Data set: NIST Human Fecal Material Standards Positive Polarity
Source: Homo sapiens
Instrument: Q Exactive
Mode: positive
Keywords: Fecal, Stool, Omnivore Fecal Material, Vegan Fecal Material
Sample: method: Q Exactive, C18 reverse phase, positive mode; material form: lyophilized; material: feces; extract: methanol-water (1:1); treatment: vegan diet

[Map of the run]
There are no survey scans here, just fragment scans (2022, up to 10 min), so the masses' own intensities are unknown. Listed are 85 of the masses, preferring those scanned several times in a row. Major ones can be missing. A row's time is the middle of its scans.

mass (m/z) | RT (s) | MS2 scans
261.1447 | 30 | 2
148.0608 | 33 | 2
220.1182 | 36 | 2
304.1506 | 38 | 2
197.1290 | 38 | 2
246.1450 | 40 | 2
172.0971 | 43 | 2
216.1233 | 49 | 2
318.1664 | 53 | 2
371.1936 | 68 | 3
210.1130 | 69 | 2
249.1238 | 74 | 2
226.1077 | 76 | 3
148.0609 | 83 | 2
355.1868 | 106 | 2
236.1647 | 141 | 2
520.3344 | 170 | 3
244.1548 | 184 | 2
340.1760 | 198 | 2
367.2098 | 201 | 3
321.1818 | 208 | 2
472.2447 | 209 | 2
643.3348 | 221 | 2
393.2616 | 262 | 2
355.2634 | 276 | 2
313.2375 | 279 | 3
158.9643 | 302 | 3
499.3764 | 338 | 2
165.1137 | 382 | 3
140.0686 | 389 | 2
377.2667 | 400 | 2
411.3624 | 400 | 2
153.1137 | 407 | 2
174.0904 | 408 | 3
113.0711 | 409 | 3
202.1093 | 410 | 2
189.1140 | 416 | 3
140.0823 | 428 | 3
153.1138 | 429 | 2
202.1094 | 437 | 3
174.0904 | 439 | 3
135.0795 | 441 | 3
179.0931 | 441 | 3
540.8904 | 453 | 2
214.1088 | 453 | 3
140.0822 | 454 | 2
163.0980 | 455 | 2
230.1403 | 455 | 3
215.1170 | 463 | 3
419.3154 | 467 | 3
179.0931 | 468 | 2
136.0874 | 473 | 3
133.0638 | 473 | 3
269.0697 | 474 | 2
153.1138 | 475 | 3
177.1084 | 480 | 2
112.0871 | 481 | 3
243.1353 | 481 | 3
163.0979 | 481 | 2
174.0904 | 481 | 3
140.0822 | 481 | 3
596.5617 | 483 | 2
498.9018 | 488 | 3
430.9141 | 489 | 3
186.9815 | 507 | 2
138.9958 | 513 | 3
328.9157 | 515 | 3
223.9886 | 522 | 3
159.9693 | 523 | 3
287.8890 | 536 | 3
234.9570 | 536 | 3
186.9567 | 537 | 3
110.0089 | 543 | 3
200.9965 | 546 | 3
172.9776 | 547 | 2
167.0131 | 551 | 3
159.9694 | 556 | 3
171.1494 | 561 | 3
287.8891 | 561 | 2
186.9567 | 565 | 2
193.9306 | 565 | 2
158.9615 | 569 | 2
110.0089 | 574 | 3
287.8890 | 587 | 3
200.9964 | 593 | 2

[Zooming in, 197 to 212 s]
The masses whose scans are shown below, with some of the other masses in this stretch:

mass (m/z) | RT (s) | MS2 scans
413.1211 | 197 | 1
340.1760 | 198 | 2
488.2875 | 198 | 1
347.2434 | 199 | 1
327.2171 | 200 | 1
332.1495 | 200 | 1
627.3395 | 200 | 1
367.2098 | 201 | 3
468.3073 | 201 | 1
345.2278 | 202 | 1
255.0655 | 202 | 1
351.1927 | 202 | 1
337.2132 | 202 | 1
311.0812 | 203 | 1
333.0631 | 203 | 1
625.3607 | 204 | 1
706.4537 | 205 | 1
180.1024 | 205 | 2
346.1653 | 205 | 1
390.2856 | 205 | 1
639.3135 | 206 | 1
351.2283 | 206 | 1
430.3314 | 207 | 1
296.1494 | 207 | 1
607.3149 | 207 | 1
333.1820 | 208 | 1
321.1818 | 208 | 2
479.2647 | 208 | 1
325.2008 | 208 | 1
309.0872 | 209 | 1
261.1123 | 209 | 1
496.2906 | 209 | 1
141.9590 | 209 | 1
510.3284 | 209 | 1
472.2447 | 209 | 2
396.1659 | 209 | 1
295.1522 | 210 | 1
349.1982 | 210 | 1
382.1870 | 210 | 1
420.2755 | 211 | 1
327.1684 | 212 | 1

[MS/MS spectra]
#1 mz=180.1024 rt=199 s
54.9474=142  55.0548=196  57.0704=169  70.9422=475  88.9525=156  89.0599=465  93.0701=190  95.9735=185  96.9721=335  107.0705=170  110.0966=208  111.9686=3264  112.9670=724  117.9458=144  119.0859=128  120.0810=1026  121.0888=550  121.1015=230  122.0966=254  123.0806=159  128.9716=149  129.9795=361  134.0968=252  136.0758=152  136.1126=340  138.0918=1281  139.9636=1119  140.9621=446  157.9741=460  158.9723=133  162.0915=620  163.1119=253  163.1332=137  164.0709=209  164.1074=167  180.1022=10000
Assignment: The ion is C10H14NO2+.

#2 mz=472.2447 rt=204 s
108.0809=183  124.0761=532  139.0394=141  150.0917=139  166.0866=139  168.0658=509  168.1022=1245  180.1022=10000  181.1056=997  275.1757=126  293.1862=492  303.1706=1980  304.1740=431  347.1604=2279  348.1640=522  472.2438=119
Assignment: Ion C25H34N3O6+, likely [M+H]+ of C25H33N3O6; structure open. This scan alone may not settle the call. Confidence 0.83.
Annotated peaks:
- 472.2438 C25H34N3O6+ precursor
- 347.1604 C18H23N2O5+
- 303.1706 C17H23N2O3+
- 293.1862 C16H25N2O3+
- 180.1022 C10H14NO2+
- 168.1022 C9H14NO2+
- 168.0658 C8H10NO3+
- 124.0761 C7H10NO+

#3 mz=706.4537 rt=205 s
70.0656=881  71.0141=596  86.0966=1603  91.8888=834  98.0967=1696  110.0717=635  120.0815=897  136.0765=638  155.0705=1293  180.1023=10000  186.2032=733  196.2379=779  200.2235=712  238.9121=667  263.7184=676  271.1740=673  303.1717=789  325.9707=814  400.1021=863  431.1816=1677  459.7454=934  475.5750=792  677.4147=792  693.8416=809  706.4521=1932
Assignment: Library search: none. Formula: undetermined. Low-mass fragments fit 155.0705 C8H11O3+, 120.0815 C8H10N+, 110.0717 C5H8N3+, 98.0967 C6H12N+, 86.0966 C5H12N+, 70.0656 C4H8N+.

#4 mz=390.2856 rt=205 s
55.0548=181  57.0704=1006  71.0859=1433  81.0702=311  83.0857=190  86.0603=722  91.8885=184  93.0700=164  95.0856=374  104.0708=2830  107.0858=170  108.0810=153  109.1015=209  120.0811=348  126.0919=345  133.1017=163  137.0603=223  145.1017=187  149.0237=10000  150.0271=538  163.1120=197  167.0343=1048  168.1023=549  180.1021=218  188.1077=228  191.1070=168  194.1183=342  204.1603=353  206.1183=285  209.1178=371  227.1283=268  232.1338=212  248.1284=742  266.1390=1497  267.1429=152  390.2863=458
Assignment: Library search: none. Formula: undetermined. Low-mass fragments fit 168.1023 C9H14NO2+, 104.0708 C4H10NO2+, 86.0603 C4H8NO+, 71.0859 C5H11+, 57.0704 C4H9+.

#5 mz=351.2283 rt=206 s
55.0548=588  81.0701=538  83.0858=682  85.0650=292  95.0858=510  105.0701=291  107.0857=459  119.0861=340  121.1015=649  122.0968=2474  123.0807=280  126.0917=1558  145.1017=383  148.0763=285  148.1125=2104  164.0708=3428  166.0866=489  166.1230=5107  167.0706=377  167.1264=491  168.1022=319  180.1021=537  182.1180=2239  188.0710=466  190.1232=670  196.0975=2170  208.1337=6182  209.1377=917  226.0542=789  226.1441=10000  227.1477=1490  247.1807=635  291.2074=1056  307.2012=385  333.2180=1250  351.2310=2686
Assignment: Level 4: C19H30N2O4 | [M+H]+.
Annotated peaks:
- 351.2310 C19H31N2O4+ precursor
- 333.2180 C19H29N2O3+
- 291.2074 C17H27N2O2+
- 247.1807 C15H23N2O+
- 226.1441 C12H20NO3+
- 208.1337 C12H18NO2+
- 196.0975 C10H14NO3+
- 190.1232 C12H16NO+
- 188.0710 C11H10NO2+
- 182.1180 C10H16NO2+
- 180.1021 C10H14NO2+
- 166.1230 C10H16NO+
- 166.0866 C9H12NO2+
- 164.0708 C9H10NO2+
- 148.1125 C10H14N+
- 126.0917 C7H12NO+
- 122.0968 C8H12N+
- 121.1015 C9H13+
- 107.0857 C8H11+
- 95.0858 C7H11+
- 83.0858 C6H11+
- 81.0701 C6H9+
- 55.0548 C4H7+

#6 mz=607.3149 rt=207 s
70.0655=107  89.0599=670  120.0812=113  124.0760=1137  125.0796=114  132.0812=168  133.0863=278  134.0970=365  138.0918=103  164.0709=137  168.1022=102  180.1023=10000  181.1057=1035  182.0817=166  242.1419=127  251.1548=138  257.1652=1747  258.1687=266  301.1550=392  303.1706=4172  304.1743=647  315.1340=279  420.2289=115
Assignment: Ion formula probably C33H43N4O7+. Confidence 0.89. Class: Tetrapyrroles and derivatives.
Annotated peaks:
- 303.1706 C17H23N2O3+
- 257.1652 C16H21N2O+
- 180.1023 C10H14NO2+
- 124.0760 C7H10NO+

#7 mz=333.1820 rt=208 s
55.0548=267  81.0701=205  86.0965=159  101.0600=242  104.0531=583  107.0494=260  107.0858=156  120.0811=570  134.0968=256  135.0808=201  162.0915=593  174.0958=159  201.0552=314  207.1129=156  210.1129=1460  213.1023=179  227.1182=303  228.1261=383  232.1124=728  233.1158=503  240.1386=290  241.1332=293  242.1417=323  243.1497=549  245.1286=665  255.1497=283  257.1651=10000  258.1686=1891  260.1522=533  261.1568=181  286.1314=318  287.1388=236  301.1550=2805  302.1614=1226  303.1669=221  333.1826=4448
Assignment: Ion C18H25N2O4+, likely [M+H]+ of C18H24N2O4; structure open. Confidence 0.96.
Annotated peaks:
- 333.1826 C18H25N2O4+ precursor
- 301.1550 C17H21N2O3+
- 257.1651 C16H21N2O+
- 245.1286 C14H17N2O2+
- 243.1497 C15H19N2O+
- 232.1124 C17H14N+
- 210.1129 C11H16NO3+
- 162.0915 C10H12NO+
- 120.0811 C8H10N+

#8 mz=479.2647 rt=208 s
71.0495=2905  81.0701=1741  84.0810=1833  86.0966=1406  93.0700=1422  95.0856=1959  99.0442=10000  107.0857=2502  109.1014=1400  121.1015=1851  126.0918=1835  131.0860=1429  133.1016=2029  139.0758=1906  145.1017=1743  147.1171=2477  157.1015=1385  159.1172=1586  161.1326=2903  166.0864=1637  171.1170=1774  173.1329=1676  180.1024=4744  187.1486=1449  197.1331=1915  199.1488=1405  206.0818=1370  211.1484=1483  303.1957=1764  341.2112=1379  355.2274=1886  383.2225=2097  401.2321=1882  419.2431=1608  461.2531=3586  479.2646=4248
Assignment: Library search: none. Formula: undetermined. Neutral losses: C2H4O2 to 419.2431. Low-mass fragments fit 173.1329 C13H17+, 171.1170 C13H15+, 161.1326 C12H17+, 159.1172 C12H15+, 157.1015 C12H13+, 147.1171 C11H15+, 145.1017 C11H13+, 139.0758 C8H11O2+, 133.1016 C10H13+, 131.0860 C10H11+, 126.0918 C7H12NO+, 121.1015 C9H13+, 109.1014 C8H13+, 107.0857 C8H11+, 99.0442 C5H7O2+, 95.0856 C7H11+, 93.0700 C7H9+, 86.0966 C5H12N+, 84.0810 C5H10N+, 81.0701 C6H9+, 71.0495 C4H7O+.

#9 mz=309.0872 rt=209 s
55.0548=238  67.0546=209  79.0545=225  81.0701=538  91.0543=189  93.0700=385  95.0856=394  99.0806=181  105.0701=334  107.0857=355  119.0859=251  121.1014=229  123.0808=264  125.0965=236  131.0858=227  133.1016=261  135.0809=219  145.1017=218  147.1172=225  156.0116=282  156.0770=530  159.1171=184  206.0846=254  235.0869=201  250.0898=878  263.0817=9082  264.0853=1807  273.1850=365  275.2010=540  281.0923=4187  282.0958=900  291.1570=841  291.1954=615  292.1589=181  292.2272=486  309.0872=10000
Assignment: Likely Flazin, O=C(O)c1cc2c([nH]c3ccccc32)c(-c2ccc(CO)o2)n1 (C17H12N2O4, [M+H]+). Confidence 0.77. Class: Harmala alkaloids.
Annotated peaks:
- 309.0872 C17H13N2O4+ precursor
- 281.0923 C16H13N2O3+
- 263.0817 C16H11N2O2+
Structure candidates for C17H12N2O4 [M+H]+, most likely first:
- Flazin, O=C(O)c1cc2c([nH]c3ccccc32)c(-c2ccc(CO)o2)n1: 0.77
- something else: 0.23

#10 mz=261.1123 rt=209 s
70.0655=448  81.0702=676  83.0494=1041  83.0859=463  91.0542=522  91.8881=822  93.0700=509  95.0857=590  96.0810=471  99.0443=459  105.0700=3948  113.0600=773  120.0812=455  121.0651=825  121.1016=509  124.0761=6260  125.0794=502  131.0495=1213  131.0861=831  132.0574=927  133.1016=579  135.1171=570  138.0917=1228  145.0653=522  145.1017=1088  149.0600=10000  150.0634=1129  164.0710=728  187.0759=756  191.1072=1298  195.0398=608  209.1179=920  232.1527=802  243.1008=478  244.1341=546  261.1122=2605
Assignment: The ion is C15H17O4+. Confidence 1.00.
Annotated peaks:
- 261.1122 C15H17O4+ precursor
- 191.1072 C12H15O2+
- 187.0759 C12H11O2+
- 149.0600 C9H9O2+
- 145.1017 C11H13+
- 145.0653 C10H9O+
- 133.1016 C10H13+
- 131.0861 C10H11+
- 131.0495 C9H7O+
- 121.1016 C9H13+
- 121.0651 C8H9O+
- 113.0600 C6H9O2+
- 105.0700 C8H9+
- 99.0443 C5H7O2+
- 95.0857 C7H11+
- 93.0700 C7H9+
- 91.0542 C7H7+
- 83.0859 C6H11+
- 83.0494 C5H7O+
- 81.0702 C6H9+

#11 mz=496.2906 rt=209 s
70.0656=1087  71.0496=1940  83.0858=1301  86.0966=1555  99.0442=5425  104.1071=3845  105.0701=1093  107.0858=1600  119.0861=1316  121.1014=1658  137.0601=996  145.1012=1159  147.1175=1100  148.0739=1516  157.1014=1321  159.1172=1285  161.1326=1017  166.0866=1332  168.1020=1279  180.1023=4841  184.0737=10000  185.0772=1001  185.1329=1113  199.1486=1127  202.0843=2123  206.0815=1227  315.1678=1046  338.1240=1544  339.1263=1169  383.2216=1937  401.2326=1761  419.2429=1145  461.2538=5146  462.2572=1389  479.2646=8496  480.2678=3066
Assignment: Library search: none. Formula candidates: C26H42NO8+ 0.83. Assuming C26H42NO8+: fragments: 479.2646 C26H39O8+, 461.2538 C26H37O7+, 419.2429 C24H35O6+, 401.2326 C24H33O5+, 383.2216 C24H31O4+, 338.1240 C16H20NO7+, 206.0815 C11H12NO3+, 199.1486 C15H19+, 185.1329 C14H17+, 180.1023 C10H14NO2+, 168.1020 C9H14NO2+, 166.0866 C9H12NO2+, 161.1326 C12H17+, 159.1172 C12H15+, 157.1014 C12H13+, 147.1175 C11H15+, 145.1012 C11H13+, 137.0601 C8H9O2+, 121.1014 C9H13+, 119.0861 C9H11+, 107.0858 C8H11+, 105.0701 C8H9+, 99.0442 C5H7O2+, 83.0858 C6H11+, 71.0496 C4H7O+. Neutral losses: NH3 to 479.2646, H2O + NH3 to 461.2538.

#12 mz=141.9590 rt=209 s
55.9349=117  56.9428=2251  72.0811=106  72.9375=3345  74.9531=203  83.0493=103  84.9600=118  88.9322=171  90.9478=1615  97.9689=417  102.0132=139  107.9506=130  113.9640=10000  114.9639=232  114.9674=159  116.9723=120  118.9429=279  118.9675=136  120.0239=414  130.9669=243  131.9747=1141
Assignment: Reads as inorganic or metal-containing ion. Confidence 0.80.

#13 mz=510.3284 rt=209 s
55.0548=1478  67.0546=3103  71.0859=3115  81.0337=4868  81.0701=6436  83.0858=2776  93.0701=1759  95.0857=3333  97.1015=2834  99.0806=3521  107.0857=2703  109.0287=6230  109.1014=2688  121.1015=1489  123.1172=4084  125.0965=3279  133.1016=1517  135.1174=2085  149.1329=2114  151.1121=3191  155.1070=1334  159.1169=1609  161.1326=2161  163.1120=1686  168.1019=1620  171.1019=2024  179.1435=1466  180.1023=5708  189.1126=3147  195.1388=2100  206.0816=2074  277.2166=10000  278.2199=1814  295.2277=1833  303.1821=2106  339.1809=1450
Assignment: The ion is C24H48NO10+. Confidence 0.90.
Annotated peaks:
- 277.2166 C18H29O2+
- 206.0816 C11H12NO3+
- 195.1388 C12H19O2+
- 189.1126 C9H17O4+
- 180.1023 C10H14NO2+
- 179.1435 C12H19O+
- 171.1019 C9H15O3+
- 168.1019 C9H14NO2+
- 163.1120 C11H15O+
- 161.1326 C12H17+
- 159.1169 C12H15+
- 155.1070 C9H15O2+
- 151.1121 C10H15O+
- 149.1329 C11H17+
- 135.1174 C10H15+
- 133.1016 C10H13+
- 125.0965 C8H13O+
- 123.1172 C9H15+
- 121.1015 C9H13+
- 109.1014 C8H13+
- 109.0287 C6H5O2+
- 107.0857 C8H11+
- 99.0806 C6H11O+
- 97.1015 C7H13+
- 95.0857 C7H11+
- 93.0701 C7H9+
- 83.0858 C6H11+
- 81.0701 C6H9+
- 81.0337 C5H5O+
- 71.0859 C5H11+
- 67.0546 C5H7+
- 55.0548 C4H7+

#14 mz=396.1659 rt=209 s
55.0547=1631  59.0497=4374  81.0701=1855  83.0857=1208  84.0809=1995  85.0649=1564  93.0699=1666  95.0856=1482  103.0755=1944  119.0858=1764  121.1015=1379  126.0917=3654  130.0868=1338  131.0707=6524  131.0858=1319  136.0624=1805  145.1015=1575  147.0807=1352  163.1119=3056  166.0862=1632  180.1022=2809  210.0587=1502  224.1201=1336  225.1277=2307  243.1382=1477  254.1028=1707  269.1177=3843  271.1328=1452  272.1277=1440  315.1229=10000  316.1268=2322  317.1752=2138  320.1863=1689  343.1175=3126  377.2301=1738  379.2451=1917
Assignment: Ion formula probably C19H26NO8+. This scan alone may not settle the call. Confidence 0.87.
Annotated peaks:
- 343.1175 C19H19O6+
- 315.1229 C18H19O5+
- 272.1277 C16H18NO3+
- 271.1328 C17H19O3+
- 269.1177 C17H17O3+
- 254.1028 C12H16NO5+
- 243.1382 C16H19O2+
- 225.1277 C16H17O+
- 224.1201 C16H16O+•
- 180.1022 C10H14NO2+
- 166.0862 C9H12NO2+
- 163.1119 C11H15O+
- 147.0807 C10H11O+
- 145.1015 C11H13+
- 131.0858 C10H11+
- 131.0707 C6H11O3+
- 121.1015 C9H13+
- 119.0858 C9H11+
- 103.0755 C5H11O2+
- 95.0856 C7H11+
- 93.0699 C7H9+
- 85.0649 C5H9O+
- 83.0857 C6H11+
- 81.0701 C6H9+
- 59.0497 C3H7O+
- 55.0547 C4H7+

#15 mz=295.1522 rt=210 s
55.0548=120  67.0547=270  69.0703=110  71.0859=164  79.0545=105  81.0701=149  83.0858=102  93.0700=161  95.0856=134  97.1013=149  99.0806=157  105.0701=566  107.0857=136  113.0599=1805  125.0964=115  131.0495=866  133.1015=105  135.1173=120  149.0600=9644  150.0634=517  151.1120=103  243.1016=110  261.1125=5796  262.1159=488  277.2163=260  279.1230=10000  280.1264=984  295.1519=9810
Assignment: The ion is C14H24NaO5+. This ion alone may not settle the call.

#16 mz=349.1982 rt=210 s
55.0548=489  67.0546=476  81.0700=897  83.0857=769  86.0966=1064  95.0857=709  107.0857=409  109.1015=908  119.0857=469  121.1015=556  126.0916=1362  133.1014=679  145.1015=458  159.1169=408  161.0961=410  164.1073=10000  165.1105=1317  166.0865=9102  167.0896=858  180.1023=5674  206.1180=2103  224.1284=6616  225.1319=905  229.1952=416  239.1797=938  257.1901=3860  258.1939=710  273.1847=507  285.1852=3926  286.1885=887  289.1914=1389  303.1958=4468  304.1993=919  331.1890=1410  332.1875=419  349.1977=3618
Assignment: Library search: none. Formula: undetermined. Neutral losses: H2O to 331.1890. Low-mass fragments fit 164.1073 C10H14NO+, 133.1014 C10H13+, 126.0916 C7H12NO+, 121.1015 C9H13+, 109.1015 C8H13+, 95.0857 C7H11+, 86.0966 C5H12N+, 83.0857 C6H11+, 81.0700 C6H9+.

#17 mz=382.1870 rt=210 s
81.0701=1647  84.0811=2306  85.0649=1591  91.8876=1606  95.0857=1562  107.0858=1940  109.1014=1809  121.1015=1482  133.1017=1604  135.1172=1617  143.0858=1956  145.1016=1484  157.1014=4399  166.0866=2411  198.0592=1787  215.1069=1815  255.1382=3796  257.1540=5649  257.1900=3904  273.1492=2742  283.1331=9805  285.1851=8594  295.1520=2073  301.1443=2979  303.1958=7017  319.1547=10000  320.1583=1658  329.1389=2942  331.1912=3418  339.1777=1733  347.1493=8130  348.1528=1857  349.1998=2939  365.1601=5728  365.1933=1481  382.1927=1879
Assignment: The ion is C19H28NO7+. Confidence 1.00.
Annotated peaks:
- 365.1601 C19H25O7+
- 347.1493 C19H23O6+
- 329.1389 C19H21O5+
- 319.1547 C18H23O5+
- 301.1443 C18H21O4+
- 283.1331 C18H19O3+
- 273.1492 C17H21O3+
- 257.1900 C18H25O+
- 257.1540 C17H21O2+
- 255.1382 C17H19O2+
- 215.1069 C14H15O2+
- 166.0866 C9H12NO2+
- 157.1014 C12H13+
- 145.1016 C11H13+
- 143.0858 C11H11+
- 135.1172 C10H15+
- 133.1017 C10H13+
- 121.1015 C9H13+
- 109.1014 C8H13+
- 107.0858 C8H11+
- 95.0857 C7H11+
- 85.0649 C5H9O+
- 81.0701 C6H9+

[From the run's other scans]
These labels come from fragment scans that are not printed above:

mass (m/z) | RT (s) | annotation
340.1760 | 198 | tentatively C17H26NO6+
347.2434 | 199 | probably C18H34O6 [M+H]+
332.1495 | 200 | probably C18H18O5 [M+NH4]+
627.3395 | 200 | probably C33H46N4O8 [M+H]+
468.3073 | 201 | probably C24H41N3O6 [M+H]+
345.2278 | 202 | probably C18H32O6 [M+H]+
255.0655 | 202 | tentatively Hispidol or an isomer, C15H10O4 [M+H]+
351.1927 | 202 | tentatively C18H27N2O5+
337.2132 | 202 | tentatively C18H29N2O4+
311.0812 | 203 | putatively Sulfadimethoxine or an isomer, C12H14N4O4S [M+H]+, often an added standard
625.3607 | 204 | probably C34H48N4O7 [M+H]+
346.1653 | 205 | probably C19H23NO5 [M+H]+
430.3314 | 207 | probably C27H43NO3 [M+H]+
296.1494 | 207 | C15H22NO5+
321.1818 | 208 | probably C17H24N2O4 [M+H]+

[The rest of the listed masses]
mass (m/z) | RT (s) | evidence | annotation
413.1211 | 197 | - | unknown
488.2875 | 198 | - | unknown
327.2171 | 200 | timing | probably [M+H-H2O]+ of the molecule that gives 345.2278 (C18H32O6)
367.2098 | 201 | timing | probably [M+Na]+ of the molecule that gives 345.2278 (C18H32O6)
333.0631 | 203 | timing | probably [M+Na]+ of the molecule that gives 311.0812 (putatively Sulfadimethoxine or an isomer), often an added standard
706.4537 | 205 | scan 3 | unknown
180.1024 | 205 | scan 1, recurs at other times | probably C10H14NO2+ (perhaps background, or a peak's tail)
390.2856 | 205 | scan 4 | unknown
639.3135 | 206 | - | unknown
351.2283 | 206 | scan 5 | probably C19H30N2O4 [M+H]+
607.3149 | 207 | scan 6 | tentatively C33H43N4O7+
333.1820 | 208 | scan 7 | probably C18H24N2O4 [M+H]+
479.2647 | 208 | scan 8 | unknown
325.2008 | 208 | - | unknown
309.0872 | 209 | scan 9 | likely Flazin, C17H12N2O4 [M+H]+
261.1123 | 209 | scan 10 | C15H17O4+
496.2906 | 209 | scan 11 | unknown
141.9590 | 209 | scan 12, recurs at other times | probably an inorganic or metal-containing ion (perhaps background, or a peak's tail)
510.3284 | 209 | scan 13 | C24H48NO10+
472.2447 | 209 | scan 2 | probably C25H33N3O6 [M+H]+
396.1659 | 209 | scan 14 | tentatively C19H26NO8+
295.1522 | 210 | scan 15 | probably C14H24NaO5+
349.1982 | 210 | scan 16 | unknown
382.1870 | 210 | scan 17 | C19H28NO7+
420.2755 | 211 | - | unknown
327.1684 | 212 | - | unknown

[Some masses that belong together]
- At 202 s, 3 masses probably come from one molecule, C18H32O6: 345.2278 [M+H]+, 367.2098 [M+Na]+ and 327.2171 [M+H-H2O]+.
- At 203 s, 2 masses probably come from one molecule, putatively Sulfadimethoxine or an isomer (C12H14N4O4S), often an added standard: 311.0812 [M+H]+ and 333.0631 [M+Na]+.